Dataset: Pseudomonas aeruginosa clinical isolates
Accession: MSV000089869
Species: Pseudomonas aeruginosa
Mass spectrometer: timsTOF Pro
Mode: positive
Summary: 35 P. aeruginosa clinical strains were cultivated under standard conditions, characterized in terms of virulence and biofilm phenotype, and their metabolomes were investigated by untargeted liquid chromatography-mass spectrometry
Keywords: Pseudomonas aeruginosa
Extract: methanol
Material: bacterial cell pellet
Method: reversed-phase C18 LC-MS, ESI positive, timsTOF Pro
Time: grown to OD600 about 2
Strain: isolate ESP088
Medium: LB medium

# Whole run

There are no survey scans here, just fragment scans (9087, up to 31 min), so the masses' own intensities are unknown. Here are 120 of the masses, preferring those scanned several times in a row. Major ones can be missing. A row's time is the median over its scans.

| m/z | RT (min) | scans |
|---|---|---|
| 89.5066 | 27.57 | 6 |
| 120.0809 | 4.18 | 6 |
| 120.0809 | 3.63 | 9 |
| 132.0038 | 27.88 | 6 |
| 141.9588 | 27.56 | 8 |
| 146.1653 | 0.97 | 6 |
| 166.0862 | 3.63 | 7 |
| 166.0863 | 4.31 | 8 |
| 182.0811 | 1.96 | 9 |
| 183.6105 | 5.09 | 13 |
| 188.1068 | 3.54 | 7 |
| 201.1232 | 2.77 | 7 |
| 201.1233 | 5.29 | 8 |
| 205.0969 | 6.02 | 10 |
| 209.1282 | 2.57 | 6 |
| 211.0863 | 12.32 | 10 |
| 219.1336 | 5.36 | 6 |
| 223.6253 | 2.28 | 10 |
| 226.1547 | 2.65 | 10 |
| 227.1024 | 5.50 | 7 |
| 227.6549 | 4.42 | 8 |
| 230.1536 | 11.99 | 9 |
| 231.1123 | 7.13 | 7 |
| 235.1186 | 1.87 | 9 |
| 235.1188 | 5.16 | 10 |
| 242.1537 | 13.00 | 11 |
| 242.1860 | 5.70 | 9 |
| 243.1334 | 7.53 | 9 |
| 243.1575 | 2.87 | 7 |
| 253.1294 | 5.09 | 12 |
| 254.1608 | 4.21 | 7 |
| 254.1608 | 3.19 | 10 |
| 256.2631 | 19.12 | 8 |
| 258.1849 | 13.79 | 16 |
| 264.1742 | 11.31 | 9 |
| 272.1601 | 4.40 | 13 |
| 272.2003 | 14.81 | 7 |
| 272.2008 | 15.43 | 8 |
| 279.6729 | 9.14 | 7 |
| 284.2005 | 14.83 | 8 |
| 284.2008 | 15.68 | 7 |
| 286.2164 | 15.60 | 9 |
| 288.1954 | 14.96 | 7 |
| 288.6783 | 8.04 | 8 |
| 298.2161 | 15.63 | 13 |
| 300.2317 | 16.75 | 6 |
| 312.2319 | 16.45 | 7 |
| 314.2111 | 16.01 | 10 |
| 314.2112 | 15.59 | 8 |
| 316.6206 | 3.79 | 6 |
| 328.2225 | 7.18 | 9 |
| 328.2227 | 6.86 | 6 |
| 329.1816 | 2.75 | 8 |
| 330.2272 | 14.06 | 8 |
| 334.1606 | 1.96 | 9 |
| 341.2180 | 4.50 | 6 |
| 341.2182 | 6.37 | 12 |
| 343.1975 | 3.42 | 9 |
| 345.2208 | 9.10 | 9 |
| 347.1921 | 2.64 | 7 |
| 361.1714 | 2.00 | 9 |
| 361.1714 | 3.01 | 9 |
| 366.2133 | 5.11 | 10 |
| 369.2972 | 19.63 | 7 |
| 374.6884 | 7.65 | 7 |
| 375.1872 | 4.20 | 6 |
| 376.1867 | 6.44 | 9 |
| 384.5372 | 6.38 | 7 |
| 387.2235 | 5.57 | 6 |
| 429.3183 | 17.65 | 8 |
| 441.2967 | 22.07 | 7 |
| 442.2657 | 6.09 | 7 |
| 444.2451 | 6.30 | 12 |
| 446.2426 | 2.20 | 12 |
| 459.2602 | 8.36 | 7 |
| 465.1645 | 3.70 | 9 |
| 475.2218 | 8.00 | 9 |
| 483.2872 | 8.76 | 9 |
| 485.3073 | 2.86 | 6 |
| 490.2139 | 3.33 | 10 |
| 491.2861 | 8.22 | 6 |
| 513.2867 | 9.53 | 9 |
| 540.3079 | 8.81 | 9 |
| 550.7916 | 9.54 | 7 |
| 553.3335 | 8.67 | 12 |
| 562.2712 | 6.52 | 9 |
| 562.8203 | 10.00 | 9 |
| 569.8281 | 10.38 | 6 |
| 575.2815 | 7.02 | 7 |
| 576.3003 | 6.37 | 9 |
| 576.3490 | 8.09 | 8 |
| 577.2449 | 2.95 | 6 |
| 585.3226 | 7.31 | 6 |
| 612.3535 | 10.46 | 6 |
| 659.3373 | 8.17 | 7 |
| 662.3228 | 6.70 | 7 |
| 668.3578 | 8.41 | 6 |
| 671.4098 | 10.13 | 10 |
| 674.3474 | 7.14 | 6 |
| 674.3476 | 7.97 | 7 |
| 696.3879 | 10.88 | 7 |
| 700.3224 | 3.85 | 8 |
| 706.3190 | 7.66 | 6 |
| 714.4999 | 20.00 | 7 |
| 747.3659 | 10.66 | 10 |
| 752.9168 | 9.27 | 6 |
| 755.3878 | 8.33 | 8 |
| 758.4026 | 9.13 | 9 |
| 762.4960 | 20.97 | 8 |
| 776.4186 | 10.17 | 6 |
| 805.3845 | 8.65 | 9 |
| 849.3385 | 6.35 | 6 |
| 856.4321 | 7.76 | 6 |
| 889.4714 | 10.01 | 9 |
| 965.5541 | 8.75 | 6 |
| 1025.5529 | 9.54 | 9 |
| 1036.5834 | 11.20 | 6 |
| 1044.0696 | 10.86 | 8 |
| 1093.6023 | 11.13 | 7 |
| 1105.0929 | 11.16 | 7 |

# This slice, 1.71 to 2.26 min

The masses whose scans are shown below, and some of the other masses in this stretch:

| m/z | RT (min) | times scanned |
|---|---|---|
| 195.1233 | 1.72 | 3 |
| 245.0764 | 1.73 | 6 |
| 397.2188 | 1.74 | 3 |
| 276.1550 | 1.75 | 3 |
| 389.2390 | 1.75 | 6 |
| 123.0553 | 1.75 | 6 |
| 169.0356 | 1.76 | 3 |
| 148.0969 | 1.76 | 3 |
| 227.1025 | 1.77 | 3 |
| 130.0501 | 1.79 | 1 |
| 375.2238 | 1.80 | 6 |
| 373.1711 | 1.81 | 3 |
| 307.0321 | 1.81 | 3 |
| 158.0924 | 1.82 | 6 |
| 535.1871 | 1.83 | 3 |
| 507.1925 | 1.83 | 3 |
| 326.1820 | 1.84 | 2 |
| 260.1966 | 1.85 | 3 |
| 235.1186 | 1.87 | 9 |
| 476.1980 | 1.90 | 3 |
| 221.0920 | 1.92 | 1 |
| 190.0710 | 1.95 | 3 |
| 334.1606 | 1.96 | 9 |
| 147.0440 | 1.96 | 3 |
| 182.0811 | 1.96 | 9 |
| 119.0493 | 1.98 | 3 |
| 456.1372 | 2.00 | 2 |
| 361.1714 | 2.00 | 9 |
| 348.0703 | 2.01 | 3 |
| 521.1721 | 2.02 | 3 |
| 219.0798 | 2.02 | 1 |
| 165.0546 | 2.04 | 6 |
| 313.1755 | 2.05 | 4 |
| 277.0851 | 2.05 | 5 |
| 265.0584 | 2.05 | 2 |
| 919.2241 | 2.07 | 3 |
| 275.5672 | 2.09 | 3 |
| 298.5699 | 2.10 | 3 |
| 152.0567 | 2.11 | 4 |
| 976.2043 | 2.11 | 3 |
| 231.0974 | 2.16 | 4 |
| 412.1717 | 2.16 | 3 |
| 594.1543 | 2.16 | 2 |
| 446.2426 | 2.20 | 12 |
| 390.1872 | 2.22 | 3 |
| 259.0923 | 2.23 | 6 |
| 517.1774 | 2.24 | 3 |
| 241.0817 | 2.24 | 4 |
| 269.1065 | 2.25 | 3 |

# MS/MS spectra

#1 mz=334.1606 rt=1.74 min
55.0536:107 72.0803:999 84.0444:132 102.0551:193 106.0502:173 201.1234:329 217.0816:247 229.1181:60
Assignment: [M+H]+ of C13H23N3O7; probably Val-Glu-Ser, CC(C)C(N)C(=O)NC(CCC(=O)O)C(=O)NC(CO)C(=O)O or a near isomer. Confidence 0.74.
Peaks: 229.1181: C10H17N2O4+; 217.0816: C8H13N2O5+; 201.1234: C9H17N2O3+; 106.0502: C3H8NO3+; 102.0551: C4H8NO2+; 84.0444: C4H6NO+; 72.0803: C4H10N+; 55.0536: C4H7+

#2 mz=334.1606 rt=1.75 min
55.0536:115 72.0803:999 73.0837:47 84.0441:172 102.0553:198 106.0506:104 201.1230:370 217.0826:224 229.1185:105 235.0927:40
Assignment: [M+H]+ of C13H23N3O7; probably Val-Glu-Ser, CC(C)C(N)C(=O)NC(CCC(=O)O)C(=O)NC(CO)C(=O)O or a near isomer. Confidence 0.74.
Peaks: 235.0927: C8H15N2O6+ (loss of C5H9NO); 229.1185: C10H17N2O4+; 217.0826: C8H13N2O5+; 201.1230: C9H17N2O3+; 106.0506: C3H8NO3+; 102.0553: C4H8NO2+; 84.0441: C4H6NO+; 72.0803: C4H10N+; 55.0536: C4H7+

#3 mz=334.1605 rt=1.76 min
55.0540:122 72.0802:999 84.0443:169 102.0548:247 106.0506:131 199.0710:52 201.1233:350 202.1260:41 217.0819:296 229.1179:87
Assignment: [M+H]+ of C13H23N3O7; probably Val-Glu-Ser, CC(C)C(N)C(=O)NC(CCC(=O)O)C(=O)NC(CO)C(=O)O or a near isomer. Confidence 0.74.
Peaks: 229.1179: C10H17N2O4+; 217.0819: C8H13N2O5+; 201.1233: C9H17N2O3+; 199.0710: C8H11N2O4+; 106.0506: C3H8NO3+; 102.0548: C4H8NO2+; 84.0443: C4H6NO+; 72.0802: C4H10N+; 55.0540: C4H7+

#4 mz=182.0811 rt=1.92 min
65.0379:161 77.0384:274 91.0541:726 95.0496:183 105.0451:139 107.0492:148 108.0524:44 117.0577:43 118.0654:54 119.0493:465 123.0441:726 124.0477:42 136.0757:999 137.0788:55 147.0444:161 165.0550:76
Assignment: C9H11NO3, seen as [M+H]+. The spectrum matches Tyrosine, NC(Cc1ccc(O)cc1)C(=O)O (MSI level 2).
Peaks: 165.0550: C9H9O3+ (loss of NH3); 147.0444: C9H7O2+ (loss of H2O + NH3); 136.0757: C8H10NO+ tyrosine immonium; 123.0441: C7H7O2+ (loss of C2H5NO); 119.0493: C8H7O+ (loss of CH5NO2); 118.0654: C8H8N+ (loss of CH2O2 + H2O); 107.0492: C7H7O+ hydroxybenzyl; 95.0496: C6H7O+ from *c1ccc(O)cc1; 91.0541: C7H7+ benzyl/tropylium; 77.0384: C6H5+ phenyl; 65.0379: C5H5+

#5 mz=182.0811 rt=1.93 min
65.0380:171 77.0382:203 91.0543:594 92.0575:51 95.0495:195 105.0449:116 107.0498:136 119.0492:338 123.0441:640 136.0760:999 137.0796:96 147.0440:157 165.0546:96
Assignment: Level 2: Tyrosine | C9H11NO3 | [M+H]+ | NC(Cc1ccc(O)cc1)C(=O)O.
Peaks: 165.0546: C9H9O3+ (loss of NH3); 147.0440: C9H7O2+ (loss of H2O + NH3); 136.0760: C8H10NO+ tyrosine immonium; 123.0441: C7H7O2+ (loss of C2H5NO); 119.0492: C8H7O+ (loss of CH5NO2); 107.0498: C7H7O+ hydroxybenzyl; 95.0495: C6H7O+ from *c1ccc(O)cc1; 91.0543: C7H7+ benzyl/tropylium; 77.0382: C6H5+ phenyl; 65.0380: C5H5+

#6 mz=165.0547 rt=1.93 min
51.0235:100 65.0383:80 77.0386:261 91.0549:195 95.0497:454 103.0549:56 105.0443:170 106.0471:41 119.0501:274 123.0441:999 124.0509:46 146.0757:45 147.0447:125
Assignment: Elutes with scan 4, and together they fit one molecule, C9H11NO3, as [M+H]+ there and [M+H-NH3]+ here. The ion is then C9H9O3+.
Peaks: 147.0447: C9H7O2+ (loss of H2O); 123.0441: C7H7O2+ (loss of C2H2O); 119.0501: C8H7O+ (loss of CH2O2); 103.0549: C8H7+ (loss of CH2O3); 95.0497: C6H7O+ (loss of C3H2O2); 91.0549: C7H7+ (loss of C2H2O3); 77.0386: C6H5+ (loss of C3H4O3); 65.0383: C5H5+; 51.0235: C4H3+

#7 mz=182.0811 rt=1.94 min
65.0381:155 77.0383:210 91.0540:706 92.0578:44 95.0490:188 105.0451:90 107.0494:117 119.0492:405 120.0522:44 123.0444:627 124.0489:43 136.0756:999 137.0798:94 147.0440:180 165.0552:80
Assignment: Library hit: Tyrosine; C9H11NO3; [M+H]+; NC(Cc1ccc(O)cc1)C(=O)O.
Peaks: 165.0552: C9H9O3+ (loss of NH3); 147.0440: C9H7O2+ (loss of H2O + NH3); 136.0756: C8H10NO+ tyrosine immonium; 123.0444: C7H7O2+ (loss of C2H5NO); 119.0492: C8H7O+ (loss of CH5NO2); 107.0494: C7H7O+ hydroxybenzyl; 95.0490: C6H7O+ from *c1ccc(O)cc1; 91.0540: C7H7+ benzyl/tropylium; 77.0383: C6H5+ phenyl; 65.0381: C5H5+

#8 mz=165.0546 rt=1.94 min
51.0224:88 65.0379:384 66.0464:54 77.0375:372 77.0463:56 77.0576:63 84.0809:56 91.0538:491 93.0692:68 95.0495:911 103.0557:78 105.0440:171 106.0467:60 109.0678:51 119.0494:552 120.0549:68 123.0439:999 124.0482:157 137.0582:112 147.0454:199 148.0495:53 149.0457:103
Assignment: Comes out with scan 4, and together they fit one molecule, C9H11NO3, as [M+H]+ there and [M+H-NH3]+ here. That would make the ion C9H9O3+.
Peaks: 123.0439: C7H7O2+ (loss of C2H2O); 119.0494: C8H7O+ (loss of CH2O2); 95.0495: C6H7O+ (loss of C3H2O2); 93.0692: C7H9+ (loss of C2O3); 91.0538: C7H7+ (loss of C2H2O3); 65.0379: C5H5+; 51.0224: C4H3+

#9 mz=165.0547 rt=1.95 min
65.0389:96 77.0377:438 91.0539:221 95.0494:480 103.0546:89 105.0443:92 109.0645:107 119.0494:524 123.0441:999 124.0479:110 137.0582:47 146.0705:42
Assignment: Comes out with scan 4, and the two masses fit one molecule, C9H11NO3, as [M+H]+ there and [M+H-NH3]+ here. The ion is then C9H9O3+.
Peaks: 123.0441: C7H7O2+ (loss of C2H2O); 119.0494: C8H7O+ (loss of CH2O2); 109.0645: C7H9O+ (loss of C2O2); 103.0546: C8H7+ (loss of CH2O3); 95.0494: C6H7O+ (loss of C3H2O2); 91.0539: C7H7+ (loss of C2H2O3); 77.0377: C6H5+ (loss of C3H4O3); 65.0389: C5H5+

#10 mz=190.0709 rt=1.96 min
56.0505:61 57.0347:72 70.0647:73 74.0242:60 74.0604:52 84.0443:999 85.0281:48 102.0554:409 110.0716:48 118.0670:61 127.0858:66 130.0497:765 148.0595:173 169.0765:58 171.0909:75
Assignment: C7H11NO5, seen as [M+H]+. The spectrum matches N-acetyl-dl-glutamic acid, OC(=O)CCC(NC(C)=O)C(=O)O (MSI level 2).
Peaks: 130.0497: C5H8NO3+ from *CC(NC(C)=O)C(=O)O; 102.0554: C4H8NO2+ (loss of C3H4O3); 85.0281: C4H5O2+; 84.0443: C4H6NO+; 56.0505: C3H6N+

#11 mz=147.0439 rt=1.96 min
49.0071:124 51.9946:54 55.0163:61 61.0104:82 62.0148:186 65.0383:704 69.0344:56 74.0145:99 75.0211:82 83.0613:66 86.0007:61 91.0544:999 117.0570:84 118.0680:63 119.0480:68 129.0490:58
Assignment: Ion formula C9H7O2+; adduct and structure open. May be an in-source fragment. Confidence 1.00.
Peaks: 91.0544: C7H7+ (loss of C2O2); 65.0383: C5H5+ (loss of C4H2O2); 49.0071: C4H+ (loss of C5H6O2)

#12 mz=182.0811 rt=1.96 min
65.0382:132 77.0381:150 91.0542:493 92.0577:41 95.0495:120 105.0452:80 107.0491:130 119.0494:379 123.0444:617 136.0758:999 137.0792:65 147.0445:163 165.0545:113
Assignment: Neutral formula C9H11NO3 ([M+H]+); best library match Tyrosine, SMILES NC(Cc1ccc(O)cc1)C(=O)O.
Peaks: 165.0545: C9H9O3+ (loss of NH3); 147.0445: C9H7O2+ (loss of H2O + NH3); 136.0758: C8H10NO+ tyrosine immonium; 123.0444: C7H7O2+ (loss of C2H5NO); 119.0494: C8H7O+ (loss of CH5NO2); 107.0491: C7H7O+ hydroxybenzyl; 95.0495: C6H7O+ from *c1ccc(O)cc1; 91.0542: C7H7+ benzyl/tropylium; 77.0381: C6H5+ phenyl; 65.0382: C5H5+

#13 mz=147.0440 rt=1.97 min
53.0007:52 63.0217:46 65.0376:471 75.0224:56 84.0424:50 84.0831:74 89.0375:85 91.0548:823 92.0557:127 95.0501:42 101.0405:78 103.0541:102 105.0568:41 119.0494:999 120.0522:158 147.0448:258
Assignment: Ion formula C9H7O2+; adduct and structure open. May be an in-source fragment. Confidence 1.00.
Peaks: 147.0448: C9H7O2+ precursor; 119.0494: C8H7O+ (loss of CO); 103.0541: C8H7+ (loss of CO2); 91.0548: C7H7+ (loss of C2O2)

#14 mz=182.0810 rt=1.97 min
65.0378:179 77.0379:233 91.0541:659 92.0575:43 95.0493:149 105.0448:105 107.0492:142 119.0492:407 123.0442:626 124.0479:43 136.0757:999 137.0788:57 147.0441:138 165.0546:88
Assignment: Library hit: Tyrosine; C9H11NO3; [M+H]+; NC(Cc1ccc(O)cc1)C(=O)O. Belongs to Carboxylic acids and derivatives.
Peaks: 165.0546: C9H9O3+ (loss of NH3); 147.0441: C9H7O2+ (loss of H2O + NH3); 136.0757: C8H10NO+ tyrosine immonium; 123.0442: C7H7O2+ (loss of C2H5NO); 119.0492: C8H7O+ (loss of CH5NO2); 107.0492: C7H7O+ hydroxybenzyl; 95.0493: C6H7O+ from *c1ccc(O)cc1; 91.0541: C7H7+ benzyl/tropylium; 77.0379: C6H5+ phenyl; 65.0378: C5H5+

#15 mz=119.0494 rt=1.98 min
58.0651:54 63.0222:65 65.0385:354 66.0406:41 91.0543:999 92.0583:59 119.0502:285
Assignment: Ion formula C8H7O+; adduct and structure open. Confidence 1.00.
Peaks: 119.0502: C8H7O+ precursor; 91.0543: C7H7+ (loss of CO); 65.0385: C5H5+ (loss of C3H2O); 63.0222: C5H3+ (loss of C3H4O)

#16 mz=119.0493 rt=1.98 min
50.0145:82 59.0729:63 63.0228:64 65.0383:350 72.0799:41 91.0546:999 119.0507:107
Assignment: Ion formula C8H7O+; adduct and structure open. Confidence 1.00.
Peaks: 91.0546: C7H7+ (loss of CO); 65.0383: C5H5+ (loss of C3H2O); 63.0228: C5H3+ (loss of C3H4O)

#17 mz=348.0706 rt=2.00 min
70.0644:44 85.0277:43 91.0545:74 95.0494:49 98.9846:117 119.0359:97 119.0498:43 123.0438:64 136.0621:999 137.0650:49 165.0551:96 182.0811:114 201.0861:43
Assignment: [M+H]+ of C10H14N5O7P. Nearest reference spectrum 3'-AMP, Nc1ncnc2c1ncn2C1OC(CO)C(OP(=O)(O)O)C1O; the fit is partial, so an isomer is as likely. Class: Nucleosides, nucleotides, and analogues / Ribonucleoside 3'-phosphates.
Peaks: 136.0621: C5H6N5+; 119.0359: C5H3N4+; 85.0277: C4H5O2+

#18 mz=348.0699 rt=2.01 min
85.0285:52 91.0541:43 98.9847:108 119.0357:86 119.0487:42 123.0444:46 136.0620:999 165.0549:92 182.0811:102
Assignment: Level 3: C10H14N5O7P | [M+H]+ | 3'-AMP or isomer | c1(N)ncnc2c1ncn2C1OC(CO)C(OP(=O)(O)O)C1O. Belongs to Nucleosides, nucleotides, and analogues > Ribonucleoside 3'-phosphates.
Peaks: 136.0620: C5H6N5+; 119.0357: C5H3N4+; 85.0285: C4H5O2+

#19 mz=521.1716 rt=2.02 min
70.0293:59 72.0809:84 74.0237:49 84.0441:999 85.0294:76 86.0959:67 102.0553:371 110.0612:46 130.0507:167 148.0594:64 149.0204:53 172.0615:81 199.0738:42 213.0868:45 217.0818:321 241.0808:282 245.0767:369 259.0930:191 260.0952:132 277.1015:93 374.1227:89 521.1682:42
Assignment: C19H29N4O13+; most likely C19H28N4O13 as [M+H]+. No structure assigned. Confidence 0.97. Likely class: Polypeptides.
Chance of each structure for C19H28N4O13 [M+H]+: NC(CC(=O)O)C(=O)NC(CCC(=O)O)C(=O)NC(CCC(=O)O)C(=O)NC(CCC(=O)O)C(=O)O (in silico) 7%; NC(CC(=O)NC(CCC(=O)O)C(=O)NC(CCC(=O)O)C(=O)NC(CCC(=O)O)C(=O)O)C(=O)O (in silico) 3%; not listed 90%
Peaks: 521.1682: C19H29N4O13+ precursor; 259.0930: C10H15N2O6+; 245.0767: C9H13N2O6+; 217.0818: C8H13N2O5+; 213.0868: C9H13N2O4+; 172.0615: C7H10NO4+; 130.0507: C5H8NO3+; 102.0553: C4H8NO2+; 86.0959: C5H12N+; 85.0294: C4H5O2+; 84.0441: C4H6NO+; 74.0237: C2H4NO2+; 72.0809: C4H10N+; 70.0293: C3H4NO+

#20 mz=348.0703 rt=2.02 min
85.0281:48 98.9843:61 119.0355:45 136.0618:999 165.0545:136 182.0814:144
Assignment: Level 3: C10H14N5O7P | [M+H]+ | 3'-AMP or isomer | Nc1ncnc2c1ncn2C1OC(CO)C(OP(=O)(O)O)C1O Alternative with the same formula: adenosine 5'-monophosphate (Nc1ncnc2c1ncn2C1OC(COP(=O)(O)O)C(O)C1O). Belongs to Nucleosides, nucleotides, and analogues / Ribonucleoside 3'-phosphates.
Peaks: 136.0618: C5H6N5+; 119.0355: C5H3N4+; 98.9843: H4O4P+; 85.0281: C4H5O2+

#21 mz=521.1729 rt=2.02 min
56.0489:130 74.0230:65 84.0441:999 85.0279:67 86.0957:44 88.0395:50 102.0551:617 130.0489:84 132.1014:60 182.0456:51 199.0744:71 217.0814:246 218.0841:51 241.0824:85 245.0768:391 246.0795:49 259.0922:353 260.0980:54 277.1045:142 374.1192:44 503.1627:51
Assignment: C19H29N4O13+; most likely C19H28N4O13 as [M+H]+. No structure assigned. Confidence 0.97. Likely class: Polypeptides.
Chance of each structure for C19H28N4O13 [M+H]+: NC(CC(=O)O)C(=O)NC(CCC(=O)O)C(=O)NC(CCC(=O)O)C(=O)NC(CCC(=O)O)C(=O)O (in silico) 7%; NC(CC(=O)NC(CCC(=O)O)C(=O)NC(CCC(=O)O)C(=O)NC(CCC(=O)O)C(=O)O)C(=O)O (in silico) 3%; not listed 90%
Peaks: 503.1627: C19H27N4O12+ (loss of H2O); 374.1192: C14H20N3O9+; 277.1045: C10H17N2O7+; 259.0922: C10H15N2O6+; 245.0768: C9H13N2O6+; 241.0824: C10H13N2O5+; 217.0814: C8H13N2O5+; 182.0456: C8H8NO4+; 132.1014: C6H14NO2+; 102.0551: C4H8NO2+; 88.0395: C3H6NO2+; 86.0957: C5H12N+; 85.0279: C4H5O2+; 84.0441: C4H6NO+; 74.0230: C2H4NO2+; 56.0489: C3H6N+

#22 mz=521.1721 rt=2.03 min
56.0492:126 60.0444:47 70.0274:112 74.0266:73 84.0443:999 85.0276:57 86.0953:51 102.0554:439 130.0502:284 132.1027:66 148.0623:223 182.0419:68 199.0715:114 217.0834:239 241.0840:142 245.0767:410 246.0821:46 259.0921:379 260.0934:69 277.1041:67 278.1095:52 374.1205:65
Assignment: C19H29N4O13+; most likely C19H28N4O13 as [M+H]+. No structure assigned. Confidence 0.97. Likely class: Polypeptides.
Chance of each structure for C19H28N4O13 [M+H]+: NC(CC(=O)O)C(=O)NC(CCC(=O)O)C(=O)NC(CCC(=O)O)C(=O)NC(CCC(=O)O)C(=O)O (in silico) 7%; NC(CC(=O)NC(CCC(=O)O)C(=O)NC(CCC(=O)O)C(=O)NC(CCC(=O)O)C(=O)O)C(=O)O (in silico) 3%; not listed 90%
Peaks: 374.1205: C14H20N3O9+; 277.1041: C10H17N2O7+; 259.0921: C10H15N2O6+; 245.0767: C9H13N2O6+; 241.0840: C13H11N3O2+•; 199.0715: C8H11N2O4+; 148.0623: C8H8N2O+•; 132.1027: C6H14NO2+; 130.0502: C5H8NO3+; 102.0554: C4H8NO2+; 85.0276: C4H5O2+; 84.0443: C4H6NO+; 60.0444: C2H6NO+; 56.0492: C3H6N+

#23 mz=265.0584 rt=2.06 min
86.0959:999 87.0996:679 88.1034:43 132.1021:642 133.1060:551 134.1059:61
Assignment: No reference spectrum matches. No confident formula. Small ions: 132.1021 C6H14NO2+, 86.0959 C5H12N+.

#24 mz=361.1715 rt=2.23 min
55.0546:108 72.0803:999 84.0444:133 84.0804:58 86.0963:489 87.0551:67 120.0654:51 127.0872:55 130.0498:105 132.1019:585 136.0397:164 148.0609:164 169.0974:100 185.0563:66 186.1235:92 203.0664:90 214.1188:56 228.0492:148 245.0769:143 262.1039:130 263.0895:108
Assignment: [M+H]+ of C14H24N4O7; a weak lead is Val-Asn-Glu, CC(C)C(N)C(=O)NC(CC(N)=O)C(=O)NC(CCC(=O)O)C(=O)O or something close to it. Confidence 0.52.
Chance of each structure for C14H24N4O7 [M+H]+: Val-Asn-Glu, CC(C)C(N)C(=O)NC(CC(N)=O)C(=O)NC(CCC(=O)O)C(=O)O 42%; not listed 58%
Peaks: 263.0895: C12H13N3O4+•; 262.1039: C9H16N3O6+ (loss of C5H9NO); 245.0769: C9H13N2O6+; 228.0492: C7H8N4O5+•; 214.1188: C9H16N3O3+; 203.0664: C7H11N2O5+; 186.1235: C8H16N3O2+; 185.0563: C7H9N2O4+; 169.0974: C8H13N2O2+; 148.0609: C5H10NO4+; 136.0397: C7H6NO2+; 132.1019: C6H14NO2+; 130.0498: C5H8NO3+; 127.0872: C6H11N2O+; 120.0654: C4H10NO3+; 87.0551: C3H7N2O+; 86.0963: C5H12N+; 84.0804: C5H10N+; 84.0444: C4H6NO+; 72.0803: C4H10N+; 55.0546: C4H7+

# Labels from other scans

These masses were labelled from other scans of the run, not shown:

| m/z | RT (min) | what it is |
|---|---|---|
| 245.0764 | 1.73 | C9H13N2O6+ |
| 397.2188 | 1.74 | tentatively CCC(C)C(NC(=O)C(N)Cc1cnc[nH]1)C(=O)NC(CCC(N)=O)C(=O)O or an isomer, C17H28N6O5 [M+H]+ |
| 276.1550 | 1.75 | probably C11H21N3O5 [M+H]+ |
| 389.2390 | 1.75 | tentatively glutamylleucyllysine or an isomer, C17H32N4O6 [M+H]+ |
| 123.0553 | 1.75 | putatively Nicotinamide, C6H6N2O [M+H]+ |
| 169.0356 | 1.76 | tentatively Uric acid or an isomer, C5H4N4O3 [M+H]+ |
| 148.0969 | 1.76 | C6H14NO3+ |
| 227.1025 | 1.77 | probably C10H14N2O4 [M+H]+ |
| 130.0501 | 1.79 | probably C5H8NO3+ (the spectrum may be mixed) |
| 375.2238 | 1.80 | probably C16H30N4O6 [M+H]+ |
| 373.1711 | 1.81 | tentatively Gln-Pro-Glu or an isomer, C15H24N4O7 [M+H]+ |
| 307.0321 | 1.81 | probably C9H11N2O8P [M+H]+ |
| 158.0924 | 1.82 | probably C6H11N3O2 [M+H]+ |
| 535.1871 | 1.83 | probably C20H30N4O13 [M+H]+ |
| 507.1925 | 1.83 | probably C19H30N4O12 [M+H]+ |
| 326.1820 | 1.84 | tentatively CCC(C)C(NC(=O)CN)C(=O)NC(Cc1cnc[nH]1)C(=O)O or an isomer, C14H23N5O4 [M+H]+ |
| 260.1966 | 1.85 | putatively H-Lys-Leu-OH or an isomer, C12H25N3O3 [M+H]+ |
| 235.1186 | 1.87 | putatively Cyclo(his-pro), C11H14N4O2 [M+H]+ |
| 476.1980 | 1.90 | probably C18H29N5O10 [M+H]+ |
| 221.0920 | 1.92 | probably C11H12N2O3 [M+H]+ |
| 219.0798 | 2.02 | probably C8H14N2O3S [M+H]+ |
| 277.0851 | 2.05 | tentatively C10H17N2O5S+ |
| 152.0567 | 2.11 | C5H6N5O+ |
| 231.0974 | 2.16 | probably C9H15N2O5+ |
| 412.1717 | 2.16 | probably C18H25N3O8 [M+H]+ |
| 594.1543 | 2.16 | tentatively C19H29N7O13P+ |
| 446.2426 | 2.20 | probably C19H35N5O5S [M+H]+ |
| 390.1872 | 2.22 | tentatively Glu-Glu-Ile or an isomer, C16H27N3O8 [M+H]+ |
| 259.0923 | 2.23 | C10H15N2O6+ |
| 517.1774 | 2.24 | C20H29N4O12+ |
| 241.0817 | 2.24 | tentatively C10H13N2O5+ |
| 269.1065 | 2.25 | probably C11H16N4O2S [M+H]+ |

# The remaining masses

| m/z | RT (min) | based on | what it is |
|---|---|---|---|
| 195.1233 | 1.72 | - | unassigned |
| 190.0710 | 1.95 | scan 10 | putatively N-acetyl-dl-glutamic acid, C7H11NO5 [M+H]+ |
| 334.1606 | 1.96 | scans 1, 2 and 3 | likely Val-Glu-Ser or an isomer, C13H23N3O7 [M+H]+ |
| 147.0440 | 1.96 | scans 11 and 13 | C9H7O2+ |
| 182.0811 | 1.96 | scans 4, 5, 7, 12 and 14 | putatively Tyrosine, C9H11NO3 [M+H]+ |
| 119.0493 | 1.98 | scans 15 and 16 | C8H7O+ |
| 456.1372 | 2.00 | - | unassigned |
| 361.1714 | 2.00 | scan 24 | tentatively Val-Asn-Glu or an isomer, C14H24N4O7 [M+H]+ |
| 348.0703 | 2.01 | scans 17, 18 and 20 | tentatively 3'-AMP or an isomer, C10H14N5O7P [M+H]+ |
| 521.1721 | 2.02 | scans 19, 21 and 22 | probably C19H28N4O13 [M+H]+ |
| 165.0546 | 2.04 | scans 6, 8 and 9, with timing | probably [M+H-NH3]+ of the molecule that gives 182.0811 (putatively Tyrosine) |
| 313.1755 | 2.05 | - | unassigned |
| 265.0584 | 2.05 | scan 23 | unassigned |
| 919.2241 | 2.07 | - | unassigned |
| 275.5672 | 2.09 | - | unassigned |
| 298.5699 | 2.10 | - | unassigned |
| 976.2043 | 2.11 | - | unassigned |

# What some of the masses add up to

- At 1.96 min, 2 masses probably come from one molecule, putatively Tyrosine (C9H11NO3): 182.0811 [M+H]+ and 165.0546 [M+H-NH3]+.